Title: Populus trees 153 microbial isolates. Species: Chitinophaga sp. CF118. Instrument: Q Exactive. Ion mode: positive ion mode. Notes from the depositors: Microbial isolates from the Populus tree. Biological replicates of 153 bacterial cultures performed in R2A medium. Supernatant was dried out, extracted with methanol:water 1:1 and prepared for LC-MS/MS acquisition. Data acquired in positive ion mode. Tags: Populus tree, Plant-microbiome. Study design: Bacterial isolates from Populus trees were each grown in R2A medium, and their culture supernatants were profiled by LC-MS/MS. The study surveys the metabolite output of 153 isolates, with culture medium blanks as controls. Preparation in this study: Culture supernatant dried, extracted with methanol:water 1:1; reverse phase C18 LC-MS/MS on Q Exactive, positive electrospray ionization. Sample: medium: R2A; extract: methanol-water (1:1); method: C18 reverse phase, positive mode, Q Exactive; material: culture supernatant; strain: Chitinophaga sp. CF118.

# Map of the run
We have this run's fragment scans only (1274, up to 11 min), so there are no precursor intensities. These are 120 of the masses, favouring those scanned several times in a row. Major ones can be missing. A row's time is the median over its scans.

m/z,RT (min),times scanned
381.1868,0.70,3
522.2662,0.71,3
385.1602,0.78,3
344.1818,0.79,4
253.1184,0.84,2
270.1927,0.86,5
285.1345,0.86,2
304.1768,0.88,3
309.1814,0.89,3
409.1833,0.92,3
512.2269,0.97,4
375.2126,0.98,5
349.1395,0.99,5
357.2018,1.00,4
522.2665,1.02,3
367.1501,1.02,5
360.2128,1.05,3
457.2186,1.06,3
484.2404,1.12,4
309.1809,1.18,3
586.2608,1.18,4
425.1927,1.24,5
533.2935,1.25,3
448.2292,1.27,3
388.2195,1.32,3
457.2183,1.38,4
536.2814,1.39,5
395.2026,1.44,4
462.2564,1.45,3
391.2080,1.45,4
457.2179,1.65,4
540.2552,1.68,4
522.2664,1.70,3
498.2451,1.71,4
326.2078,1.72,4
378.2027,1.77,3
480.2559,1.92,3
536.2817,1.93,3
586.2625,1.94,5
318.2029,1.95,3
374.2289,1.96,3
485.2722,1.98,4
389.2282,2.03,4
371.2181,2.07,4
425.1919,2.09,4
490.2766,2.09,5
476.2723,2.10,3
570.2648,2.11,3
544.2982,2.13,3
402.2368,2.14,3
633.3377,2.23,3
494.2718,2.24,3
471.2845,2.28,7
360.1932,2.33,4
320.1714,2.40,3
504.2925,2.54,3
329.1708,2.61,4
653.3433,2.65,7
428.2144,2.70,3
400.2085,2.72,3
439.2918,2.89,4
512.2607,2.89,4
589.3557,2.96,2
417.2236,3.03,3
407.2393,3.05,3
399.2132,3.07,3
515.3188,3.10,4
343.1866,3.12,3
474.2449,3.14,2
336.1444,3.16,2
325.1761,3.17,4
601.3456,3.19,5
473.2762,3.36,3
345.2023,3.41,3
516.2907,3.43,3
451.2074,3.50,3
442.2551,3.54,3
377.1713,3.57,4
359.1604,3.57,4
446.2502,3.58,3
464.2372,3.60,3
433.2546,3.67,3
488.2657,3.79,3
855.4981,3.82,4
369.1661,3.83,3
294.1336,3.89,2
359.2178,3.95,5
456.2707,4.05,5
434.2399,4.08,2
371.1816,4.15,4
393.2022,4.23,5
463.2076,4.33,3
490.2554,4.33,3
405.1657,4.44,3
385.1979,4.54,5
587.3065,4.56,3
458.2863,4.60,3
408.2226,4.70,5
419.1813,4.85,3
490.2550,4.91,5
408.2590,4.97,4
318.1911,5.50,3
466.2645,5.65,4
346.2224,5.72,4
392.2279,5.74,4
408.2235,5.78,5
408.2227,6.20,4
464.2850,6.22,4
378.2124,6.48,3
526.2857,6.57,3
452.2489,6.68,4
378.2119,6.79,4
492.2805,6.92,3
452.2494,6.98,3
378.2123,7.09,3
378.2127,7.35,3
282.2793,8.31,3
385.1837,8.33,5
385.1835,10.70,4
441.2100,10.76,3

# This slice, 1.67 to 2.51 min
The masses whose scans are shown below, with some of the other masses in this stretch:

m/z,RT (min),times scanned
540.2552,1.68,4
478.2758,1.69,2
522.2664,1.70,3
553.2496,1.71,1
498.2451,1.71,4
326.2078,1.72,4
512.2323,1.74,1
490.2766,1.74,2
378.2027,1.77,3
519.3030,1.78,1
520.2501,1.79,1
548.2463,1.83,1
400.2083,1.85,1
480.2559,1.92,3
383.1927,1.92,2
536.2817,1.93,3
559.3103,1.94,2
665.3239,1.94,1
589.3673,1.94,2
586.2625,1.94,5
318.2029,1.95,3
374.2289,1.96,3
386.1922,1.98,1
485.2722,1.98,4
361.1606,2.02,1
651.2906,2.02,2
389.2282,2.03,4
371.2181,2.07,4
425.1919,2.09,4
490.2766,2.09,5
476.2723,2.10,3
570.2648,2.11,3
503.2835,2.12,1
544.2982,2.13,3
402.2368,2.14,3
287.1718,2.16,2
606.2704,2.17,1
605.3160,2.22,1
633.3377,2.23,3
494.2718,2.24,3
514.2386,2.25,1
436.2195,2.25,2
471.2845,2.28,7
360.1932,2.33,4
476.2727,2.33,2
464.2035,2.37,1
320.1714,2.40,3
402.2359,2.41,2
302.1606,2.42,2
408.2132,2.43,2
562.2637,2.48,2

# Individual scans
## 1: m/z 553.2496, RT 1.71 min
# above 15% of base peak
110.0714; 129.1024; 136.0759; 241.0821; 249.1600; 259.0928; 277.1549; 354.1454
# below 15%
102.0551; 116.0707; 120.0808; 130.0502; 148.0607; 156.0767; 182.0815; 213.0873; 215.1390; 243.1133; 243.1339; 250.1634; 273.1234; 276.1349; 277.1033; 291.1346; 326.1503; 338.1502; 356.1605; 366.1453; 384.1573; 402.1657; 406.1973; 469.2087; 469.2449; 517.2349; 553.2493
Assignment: Likely formula C25H36N4O10 ([M+H]+, ion C25H37N4O10+). Estimated probability 0.99. Likely class: Polypeptides.
Peak formulas, by exact mass: m/z 553.2493 precursor; m/z 406.1973 C20H28N3O6+; m/z 402.1657 C20H24N3O6+; m/z 356.1605 C19H22N3O4+; m/z 354.1454 C21H22O5+•; m/z 326.1503 C18H20N3O3+; m/z 291.1346 C15H19N2O4+; m/z 277.1549 C15H21N2O3+; m/z 277.1033 C10H17N2O7+; m/z 276.1349 C14H18N3O3+; m/z 273.1234 C15H17N2O3+; m/z 259.0928 C10H15N2O6+; m/z 249.1600 C14H21N2O2+; m/z 243.1339 C11H19N2O4+; m/z 243.1133 C14H15N2O2+; m/z 241.0821 C10H13N2O5+; m/z 215.1390 C10H19N2O3+; m/z 213.0873 C9H13N2O4+; m/z 182.0815 C9H12NO3+; m/z 156.0767 C6H10N3O2+; m/z 148.0607 C5H10NO4+; m/z 136.0759 C8H10NO+; m/z 130.0502 C5H8NO3+; m/z 116.0707 C5H10NO2+; m/z 110.0714 C5H8N3+; m/z 102.0551 C4H8NO2+

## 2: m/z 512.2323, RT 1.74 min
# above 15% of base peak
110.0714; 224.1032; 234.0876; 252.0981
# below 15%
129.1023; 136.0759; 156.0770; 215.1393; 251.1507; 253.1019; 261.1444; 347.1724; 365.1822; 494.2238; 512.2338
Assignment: Likely formula C22H33N5O9 ([M+H]+, ion C22H34N5O9+). Estimated probability 0.96. Likely class: Polypeptides.
Peak formulas, by exact mass: m/z 512.2338 precursor; m/z 494.2238 C22H32N5O8+ loss of H2O; m/z 347.1724 C17H23N4O4+; m/z 261.1444 C11H21N2O5+; m/z 252.0981 C11H14N3O4+; m/z 251.1507 C12H19N4O2+; m/z 234.0876 C11H12N3O3+; m/z 224.1032 C10H14N3O3+; m/z 215.1393 C10H19N2O3+; m/z 156.0770 C6H10N3O2+; m/z 136.0759 C8H10NO+; m/z 110.0714 C5H8N3+

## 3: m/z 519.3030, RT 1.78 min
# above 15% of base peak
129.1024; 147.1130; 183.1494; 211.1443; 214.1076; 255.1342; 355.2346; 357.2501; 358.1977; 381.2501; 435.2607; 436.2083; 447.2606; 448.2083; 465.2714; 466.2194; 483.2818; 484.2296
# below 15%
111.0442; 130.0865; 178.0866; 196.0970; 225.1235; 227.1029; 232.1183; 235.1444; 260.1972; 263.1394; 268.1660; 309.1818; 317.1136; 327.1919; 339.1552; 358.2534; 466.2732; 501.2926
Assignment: Likely formula C23H42N4O9 ([M+H]+, ion C23H43N4O9+). Estimated probability 0.90.
Peak formulas, by exact mass: m/z 501.2926 C23H41N4O8+ loss of H2O; m/z 483.2818 C23H39N4O7+ loss of 2 H2O; m/z 465.2714 C23H37N4O6+ loss of 3 H2O; m/z 358.1977 C16H28N3O6+; m/z 357.2501 C17H33N4O4+; m/z 355.2346 C17H31N4O4+; m/z 327.1919 C16H27N2O5+; m/z 309.1818 C16H25N2O4+; m/z 268.1660 C13H22N3O3+; m/z 263.1394 C14H19N2O3+; m/z 260.1972 C12H26N3O3+; m/z 255.1342 C12H19N2O4+; m/z 235.1444 C13H19N2O2+; m/z 232.1183 C10H18NO5+; m/z 227.1029 C10H15N2O4+; m/z 225.1235 C11H17N2O3+; m/z 214.1076 C10H16NO4+; m/z 211.1443 C11H19N2O2+; m/z 196.0970 C10H14NO3+; m/z 183.1494 C10H19N2O+; m/z 178.0866 C10H12NO2+; m/z 147.1130 C6H15N2O2+; m/z 130.0865 C6H12NO2+; m/z 111.0442 C6H7O2+

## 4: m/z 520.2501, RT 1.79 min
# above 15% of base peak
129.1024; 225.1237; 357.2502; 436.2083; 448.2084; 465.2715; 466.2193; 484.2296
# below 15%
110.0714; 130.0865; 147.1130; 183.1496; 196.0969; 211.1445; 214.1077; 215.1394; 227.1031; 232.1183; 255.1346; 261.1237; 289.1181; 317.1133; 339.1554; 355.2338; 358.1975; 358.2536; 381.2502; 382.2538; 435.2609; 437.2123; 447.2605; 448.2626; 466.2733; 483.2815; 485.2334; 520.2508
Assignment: Tentative composition C22H38N3O11+. Estimated probability 0.64.
Peak formulas, by exact mass: m/z 520.2508 precursor; m/z 484.2296 C22H34N3O9+ loss of 2 H2O; m/z 466.2193 C22H32N3O8+ loss of 3 H2O; m/z 448.2084 C22H30N3O7+; m/z 436.2083 C21H30N3O7+; m/z 381.2502 C21H35NO5+•; m/z 358.1975 C16H28N3O6+; m/z 355.2338 C16H35O8+; m/z 339.1554 C16H23N2O6+; m/z 261.1237 C14H17N2O3+; m/z 255.1346 C12H19N2O4+; m/z 232.1183 C10H18NO5+; m/z 227.1031 C10H15N2O4+; m/z 225.1237 C11H17N2O3+; m/z 215.1394 C10H19N2O3+; m/z 214.1077 C10H16NO4+; m/z 211.1445 C11H19N2O2+; m/z 196.0969 C10H14NO3+; m/z 183.1496 C10H19N2O+; m/z 147.1130 C6H15N2O2+; m/z 130.0865 C6H12NO2+; m/z 110.0714 C5H8N3+

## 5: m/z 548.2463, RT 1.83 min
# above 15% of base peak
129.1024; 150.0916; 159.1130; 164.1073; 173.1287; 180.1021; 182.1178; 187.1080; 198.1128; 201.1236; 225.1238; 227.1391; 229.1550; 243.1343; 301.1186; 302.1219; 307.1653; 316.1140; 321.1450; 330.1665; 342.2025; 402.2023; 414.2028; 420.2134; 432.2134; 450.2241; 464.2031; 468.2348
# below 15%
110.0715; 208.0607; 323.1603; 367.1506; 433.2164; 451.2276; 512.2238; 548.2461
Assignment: Low-mass fragments fit 173.1287 C8H17N2O2+, 164.1073 C10H14NO+, 159.1130 C7H15N2O2+, 150.0916 C9H12NO+, 110.0715 C5H8N3+. Tentative formulas, best first: C24H34N7O8+, score 0.18. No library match.

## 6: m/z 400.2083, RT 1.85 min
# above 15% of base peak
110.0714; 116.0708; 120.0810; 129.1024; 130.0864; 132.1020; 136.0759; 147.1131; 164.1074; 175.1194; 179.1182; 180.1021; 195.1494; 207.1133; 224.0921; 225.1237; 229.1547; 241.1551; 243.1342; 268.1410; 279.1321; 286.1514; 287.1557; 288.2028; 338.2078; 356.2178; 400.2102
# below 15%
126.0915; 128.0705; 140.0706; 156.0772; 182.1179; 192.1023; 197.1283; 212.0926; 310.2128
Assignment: Tentative composition C18H30N3O7+. Estimated probability 0.51.
Peak formulas, by exact mass: m/z 400.2102 precursor; m/z 356.2178 C17H30N3O5+ loss of CO2; m/z 338.2078 C17H28N3O4+ loss of CH2O3; m/z 310.2128 C16H28N3O3+ loss of C2H2O4; m/z 286.1514 C13H22N2O5+•; m/z 268.1410 C13H20N2O4+•; m/z 243.1342 C11H19N2O4+; m/z 241.1551 C12H21N2O3+; m/z 229.1547 C11H21N2O3+; m/z 225.1237 C11H17N2O3+; m/z 224.0921 C11H14NO4+; m/z 212.0926 C10H14NO4+; m/z 207.1133 C11H15N2O2+; m/z 197.1283 C10H17N2O2+; m/z 195.1494 C11H19N2O+; m/z 192.1023 C11H14NO2+; m/z 182.1179 C10H16NO2+; m/z 180.1021 C10H14NO2+; m/z 179.1182 C10H15N2O+; m/z 164.1074 C10H14NO+; m/z 156.0772 C6H10N3O2+; m/z 147.1131 C6H15N2O2+; m/z 140.0706 C7H10NO2+; m/z 136.0759 C8H10NO+; m/z 132.1020 C6H14NO2+; m/z 130.0864 C6H12NO2+; m/z 128.0705 C6H10NO2+; m/z 126.0915 C7H12NO+; m/z 116.0708 C5H10NO2+; m/z 110.0714 C5H8N3+

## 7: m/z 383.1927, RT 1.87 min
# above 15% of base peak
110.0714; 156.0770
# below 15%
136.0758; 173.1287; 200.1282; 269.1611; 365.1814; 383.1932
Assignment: Likely formula C17H26N4O6 ([M+H]+, ion C17H27N4O6+). Estimated probability 0.97.
Peak formulas, by exact mass: m/z 383.1932 precursor; m/z 365.1814 C17H25N4O5+ loss of H2O; m/z 269.1611 C12H21N4O3+; m/z 200.1282 C10H18NO3+; m/z 173.1287 C8H17N2O2+; m/z 156.0770 C6H10N3O2+; m/z 136.0758 C8H10NO+; m/z 110.0714 C5H8N3+
Structure candidates for C17H26N4O6 [M+H]+, most likely first: CC(C)CC(NC(=O)CCCC(=O)O)C(=O)NC(Cc1cnc[nH]1)C(=O)O (in silico): 14%; none of these: 86%

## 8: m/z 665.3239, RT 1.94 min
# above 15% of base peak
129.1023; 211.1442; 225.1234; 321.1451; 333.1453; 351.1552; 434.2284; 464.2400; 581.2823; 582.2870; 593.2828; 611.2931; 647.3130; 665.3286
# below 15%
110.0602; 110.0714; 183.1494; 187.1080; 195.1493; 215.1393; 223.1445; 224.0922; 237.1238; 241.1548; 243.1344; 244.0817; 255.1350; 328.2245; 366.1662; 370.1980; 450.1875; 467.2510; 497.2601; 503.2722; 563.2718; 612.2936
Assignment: Neutral losses: H2O to 647.3130, 3 H2O to 611.2931, C6H10O5 to 503.2722. Low-mass fragments fit 110.0714 C5H8N3+, 110.0602 C6H8NO+. Tentative formulas, best first: C28H49N4O14+, score 0.40. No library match.

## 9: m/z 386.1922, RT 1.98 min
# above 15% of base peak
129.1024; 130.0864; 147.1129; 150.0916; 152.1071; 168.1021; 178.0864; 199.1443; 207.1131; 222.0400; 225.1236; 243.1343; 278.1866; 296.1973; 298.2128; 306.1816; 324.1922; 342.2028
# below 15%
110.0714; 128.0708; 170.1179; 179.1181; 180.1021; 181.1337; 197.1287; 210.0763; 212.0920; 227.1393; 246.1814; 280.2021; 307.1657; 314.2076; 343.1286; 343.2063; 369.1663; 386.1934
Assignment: Likely formula C17H27N3O7 ([M+H]+, ion C17H28N3O7+). Estimated probability 0.80.
Peak formulas, by exact mass: m/z 386.1934 precursor; m/z 369.1663 C17H25N2O7+ loss of NH3; m/z 342.2028 C16H28N3O5+ loss of CO2; m/z 324.1922 C16H26N3O4+ loss of CH2O3; m/z 314.2076 C15H28N3O4+ loss of C2O3; m/z 307.1657 C16H23N2O4+ loss of CH5NO3; m/z 306.1816 C16H24N3O3+ loss of CH4O4; m/z 298.2128 C15H28N3O3+ loss of C2O4; m/z 296.1973 C15H26N3O3+ loss of C2H2O4; m/z 280.2021 C15H26N3O2+; m/z 278.1866 C15H24N3O2+; m/z 246.1814 C11H24N3O3+; m/z 243.1343 C11H19N2O4+; m/z 227.1393 C11H19N2O3+; m/z 225.1236 C11H17N2O3+; m/z 212.0920 C10H14NO4+; m/z 210.0763 C10H12NO4+; m/z 207.1131 C11H15N2O2+; m/z 199.1443 C10H19N2O2+; m/z 197.1287 C10H17N2O2+; m/z 181.1337 C10H17N2O+; m/z 180.1021 C10H14NO2+; m/z 179.1181 C10H15N2O+; m/z 178.0864 C10H12NO2+; m/z 170.1179 C9H16NO2+; m/z 168.1021 C9H14NO2+; m/z 152.1071 C9H14NO+; m/z 150.0916 C9H12NO+; m/z 147.1129 C6H15N2O2+; m/z 130.0864 C6H12NO2+; m/z 128.0708 C6H10NO2+; m/z 110.0714 C5H8N3+

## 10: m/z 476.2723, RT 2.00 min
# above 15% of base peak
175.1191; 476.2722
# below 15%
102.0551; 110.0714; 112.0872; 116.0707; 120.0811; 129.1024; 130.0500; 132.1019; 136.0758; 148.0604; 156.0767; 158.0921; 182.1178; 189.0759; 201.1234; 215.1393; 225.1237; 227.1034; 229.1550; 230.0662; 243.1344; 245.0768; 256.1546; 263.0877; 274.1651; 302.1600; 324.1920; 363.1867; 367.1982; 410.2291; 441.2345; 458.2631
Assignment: Low-mass fragments fit 158.0921 C6H12N3O2+, 156.0767 C6H10N3O2+, 136.0758 C8H10NO+, 130.0500 C5H8NO3+, 116.0707 C5H10NO2+, 112.0872 C5H10N3+, 110.0714 C5H8N3+. Often a marker: 110.0714 (histidine immonium); isomers are possible. Tentative formulas, best first: C20H38N5O8+, score 0.47. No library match.

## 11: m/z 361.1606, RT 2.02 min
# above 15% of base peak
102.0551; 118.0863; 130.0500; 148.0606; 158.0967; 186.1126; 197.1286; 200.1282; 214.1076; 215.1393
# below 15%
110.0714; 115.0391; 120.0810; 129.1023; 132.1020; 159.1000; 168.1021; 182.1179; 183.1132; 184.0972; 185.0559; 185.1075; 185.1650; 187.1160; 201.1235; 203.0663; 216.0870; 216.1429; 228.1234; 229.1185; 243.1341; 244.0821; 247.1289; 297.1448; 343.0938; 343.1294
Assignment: Likely formula C15H24N2O8 ([M+H]+, ion C15H25N2O8+). Estimated probability 1.00. Likely class: Carboxylic acids and derivatives.
Peak formulas, by exact mass: m/z 297.1448 C14H21N2O5+ loss of CH2O2 + H2O; m/z 247.1289 C10H19N2O5+; m/z 244.0821 C10H14NO6+; m/z 243.1341 C11H19N2O4+; m/z 229.1185 C10H17N2O4+; m/z 228.1234 C11H18NO4+; m/z 216.0870 C9H14NO5+; m/z 215.1393 C10H19N2O3+; m/z 214.1076 C10H16NO4+; m/z 203.0663 C7H11N2O5+; m/z 201.1235 C9H17N2O3+; m/z 200.1282 C10H18NO3+; m/z 197.1286 C10H17N2O2+; m/z 186.1126 C9H16NO3+; m/z 185.1650 C10H21N2O+; m/z 185.1075 C12H13N2+; m/z 185.0559 C7H9N2O4+; m/z 184.0972 C9H14NO3+; m/z 183.1132 C9H15N2O2+; m/z 182.1179 C10H16NO2+; m/z 168.1021 C9H14NO2+; m/z 158.0967 C11H12N+; m/z 148.0606 C5H10NO4+; m/z 132.1020 C6H14NO2+; m/z 130.0500 C5H8NO3+; m/z 118.0863 C5H12NO2+; m/z 115.0391 C5H7O3+; m/z 102.0551 C4H8NO2+

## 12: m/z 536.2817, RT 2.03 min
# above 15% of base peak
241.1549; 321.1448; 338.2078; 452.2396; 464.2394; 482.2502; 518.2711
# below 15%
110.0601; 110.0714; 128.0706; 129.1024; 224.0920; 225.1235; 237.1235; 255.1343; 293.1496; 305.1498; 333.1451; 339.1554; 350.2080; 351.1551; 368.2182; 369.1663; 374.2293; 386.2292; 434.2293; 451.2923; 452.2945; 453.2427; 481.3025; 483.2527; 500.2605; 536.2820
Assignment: Neutral losses: H2O to 518.2711, 3 H2O to 482.2502. Low-mass fragments fit 128.0706 C6H10NO2+, 110.0714 C5H8N3+, 110.0601 C6H8NO+. Formula: undetermined. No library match.

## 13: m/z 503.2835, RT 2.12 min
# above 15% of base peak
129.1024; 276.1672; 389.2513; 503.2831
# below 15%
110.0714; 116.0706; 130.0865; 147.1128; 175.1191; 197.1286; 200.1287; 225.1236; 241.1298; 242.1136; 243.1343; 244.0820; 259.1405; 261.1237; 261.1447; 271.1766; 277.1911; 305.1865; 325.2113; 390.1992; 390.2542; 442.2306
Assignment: Low-mass fragments fit 147.1128 C6H15N2O2+, 116.0706 C5H10NO2+, 110.0714 C5H8N3+. Formula: undetermined. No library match.

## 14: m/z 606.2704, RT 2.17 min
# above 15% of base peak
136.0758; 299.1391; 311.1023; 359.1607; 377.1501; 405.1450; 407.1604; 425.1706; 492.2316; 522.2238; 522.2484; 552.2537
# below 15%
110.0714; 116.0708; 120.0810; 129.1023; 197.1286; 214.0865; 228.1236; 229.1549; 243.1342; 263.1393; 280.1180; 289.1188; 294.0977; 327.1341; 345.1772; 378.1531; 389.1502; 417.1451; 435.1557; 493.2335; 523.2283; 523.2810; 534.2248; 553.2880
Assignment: Low-mass fragments fit 136.0758 C8H10NO+, 116.0708 C5H10NO2+, 110.0714 C5H8N3+. Often a marker: 136.0758 (tyrosine immonium); isomers are possible. Formula: undetermined. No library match.

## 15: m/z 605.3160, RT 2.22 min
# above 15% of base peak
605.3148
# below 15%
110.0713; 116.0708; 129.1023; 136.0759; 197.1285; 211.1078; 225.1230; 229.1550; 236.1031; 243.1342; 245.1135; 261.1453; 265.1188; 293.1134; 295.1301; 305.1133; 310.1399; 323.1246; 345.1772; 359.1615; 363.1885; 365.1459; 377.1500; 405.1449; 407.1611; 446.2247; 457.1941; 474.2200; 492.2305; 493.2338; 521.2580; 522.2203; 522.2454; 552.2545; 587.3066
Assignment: Low-mass fragments fit 136.0759 C8H10NO+, 116.0708 C5H10NO2+, 110.0713 C5H8N3+. Formula: undetermined. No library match.

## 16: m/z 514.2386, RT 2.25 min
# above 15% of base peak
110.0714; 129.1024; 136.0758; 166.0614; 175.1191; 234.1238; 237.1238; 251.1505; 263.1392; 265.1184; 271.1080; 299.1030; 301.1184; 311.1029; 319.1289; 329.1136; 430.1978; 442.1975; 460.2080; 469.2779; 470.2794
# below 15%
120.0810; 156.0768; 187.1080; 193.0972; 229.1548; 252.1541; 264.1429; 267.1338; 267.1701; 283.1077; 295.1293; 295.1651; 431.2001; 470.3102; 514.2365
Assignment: Neutral losses: 3 H2O to 460.2080. Low-mass fragments fit 156.0768 C6H10N3O2+, 136.0758 C8H10NO+, 110.0714 C5H8N3+. Often a marker: 136.0758 (tyrosine immonium), 110.0714 (histidine immonium); isomers are possible. Formula: undetermined. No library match.

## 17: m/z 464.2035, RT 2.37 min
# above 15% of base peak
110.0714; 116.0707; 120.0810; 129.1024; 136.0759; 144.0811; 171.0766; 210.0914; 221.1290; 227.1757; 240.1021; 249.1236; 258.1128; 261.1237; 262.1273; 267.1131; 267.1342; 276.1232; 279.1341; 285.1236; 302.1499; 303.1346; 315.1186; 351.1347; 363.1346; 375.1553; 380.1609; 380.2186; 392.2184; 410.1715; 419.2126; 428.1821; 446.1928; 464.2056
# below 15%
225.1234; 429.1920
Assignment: Tentative composition C22H30N3O8+. Estimated probability 0.80.
Peak formulas, by exact mass: m/z 464.2056 precursor; m/z 446.1928 C22H28N3O7+ loss of H2O; m/z 428.1821 C22H26N3O6+ loss of 2 H2O; m/z 410.1715 C22H24N3O5+ loss of 3 H2O; m/z 392.2184 C20H30N3O5+ loss of C2O3; m/z 380.2186 C19H30N3O5+ loss of C3O3; m/z 380.1609 C21H22N3O4+; m/z 375.1553 C19H23N2O6+ loss of C3H7NO2; m/z 363.1346 C21H19N2O4+; m/z 351.1347 C20H19N2O4+; m/z 315.1186 C13H19N2O7+; m/z 303.1346 C16H19N2O4+; m/z 302.1499 C16H20N3O3+; m/z 285.1236 C16H17N2O3+; m/z 279.1341 C14H19N2O4+; m/z 276.1232 C15H18NO4+; m/z 267.1342 C13H19N2O4+; m/z 267.1131 C16H15N2O2+; m/z 261.1237 C14H17N2O3+; m/z 258.1128 C15H16NO3+; m/z 249.1236 C13H17N2O3+; m/z 240.1021 C15H14NO2+; m/z 227.1757 C12H23N2O2+; m/z 225.1234 C11H17N2O3+; m/z 221.1290 C12H17N2O2+; m/z 210.0914 C14H12NO+; m/z 171.0766 C7H11N2O3+; m/z 144.0811 C10H10N+; m/z 136.0759 C8H10NO+; m/z 116.0707 C5H10NO2+; m/z 110.0714 C5H8N3+

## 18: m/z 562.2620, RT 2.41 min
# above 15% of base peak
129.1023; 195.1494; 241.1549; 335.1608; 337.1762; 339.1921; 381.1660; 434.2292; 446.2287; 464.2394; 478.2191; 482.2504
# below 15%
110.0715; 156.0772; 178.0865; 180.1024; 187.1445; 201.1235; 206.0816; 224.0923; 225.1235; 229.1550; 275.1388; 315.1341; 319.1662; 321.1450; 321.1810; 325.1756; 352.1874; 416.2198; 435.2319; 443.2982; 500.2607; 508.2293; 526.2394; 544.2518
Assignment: Low-mass fragments fit 156.0772 C6H10N3O2+, 110.0715 C5H8N3+. Tentative formulas, best first: C24H40N3O12+, score 0.46. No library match.

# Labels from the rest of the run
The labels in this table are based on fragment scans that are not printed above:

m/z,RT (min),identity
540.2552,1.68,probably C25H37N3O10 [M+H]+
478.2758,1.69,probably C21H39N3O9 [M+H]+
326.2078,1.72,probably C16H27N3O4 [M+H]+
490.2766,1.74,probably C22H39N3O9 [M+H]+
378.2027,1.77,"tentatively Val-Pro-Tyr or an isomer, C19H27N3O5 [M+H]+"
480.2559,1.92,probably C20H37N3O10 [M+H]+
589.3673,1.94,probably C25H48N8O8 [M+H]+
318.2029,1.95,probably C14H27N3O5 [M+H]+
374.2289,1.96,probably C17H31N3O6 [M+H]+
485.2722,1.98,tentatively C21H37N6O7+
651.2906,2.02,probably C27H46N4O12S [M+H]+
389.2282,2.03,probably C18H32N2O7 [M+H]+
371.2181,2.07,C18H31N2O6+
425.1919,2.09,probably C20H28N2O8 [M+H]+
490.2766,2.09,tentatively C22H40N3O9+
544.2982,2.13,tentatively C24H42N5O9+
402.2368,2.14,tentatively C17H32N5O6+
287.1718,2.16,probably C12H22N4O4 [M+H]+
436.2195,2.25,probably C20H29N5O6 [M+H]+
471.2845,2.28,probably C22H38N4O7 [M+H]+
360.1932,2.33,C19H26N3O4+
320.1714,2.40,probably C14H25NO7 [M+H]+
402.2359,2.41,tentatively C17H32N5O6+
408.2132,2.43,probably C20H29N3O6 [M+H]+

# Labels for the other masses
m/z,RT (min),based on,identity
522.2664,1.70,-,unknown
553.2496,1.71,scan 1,probably C25H36N4O10 [M+H]+
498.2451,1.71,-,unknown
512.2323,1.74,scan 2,probably C22H33N5O9 [M+H]+
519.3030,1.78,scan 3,probably C23H42N4O9 [M+H]+
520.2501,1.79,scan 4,tentatively C22H38N3O11+
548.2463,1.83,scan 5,unknown
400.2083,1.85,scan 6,tentatively C18H30N3O7+
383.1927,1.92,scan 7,probably C17H26N4O6 [M+H]+
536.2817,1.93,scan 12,unknown
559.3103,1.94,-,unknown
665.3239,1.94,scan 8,unknown
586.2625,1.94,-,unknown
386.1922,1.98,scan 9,probably C17H27N3O7 [M+H]+
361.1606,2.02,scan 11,probably C15H24N2O8 [M+H]+
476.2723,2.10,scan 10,unknown
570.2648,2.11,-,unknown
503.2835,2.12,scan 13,unknown
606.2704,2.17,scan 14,unknown
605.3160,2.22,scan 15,unknown
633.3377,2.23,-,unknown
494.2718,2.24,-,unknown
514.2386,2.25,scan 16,unknown
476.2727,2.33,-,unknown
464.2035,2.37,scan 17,tentatively C22H30N3O8+
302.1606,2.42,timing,probably [M+H-H2O]+ of the molecule that gives 320.1714 (C14H25NO7)
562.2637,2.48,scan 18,unknown

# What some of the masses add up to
- At 2.40 min, 2 masses probably come from one molecule, C14H25NO7: 320.1714 [M+H]+ and 302.1606 [M+H-H2O]+.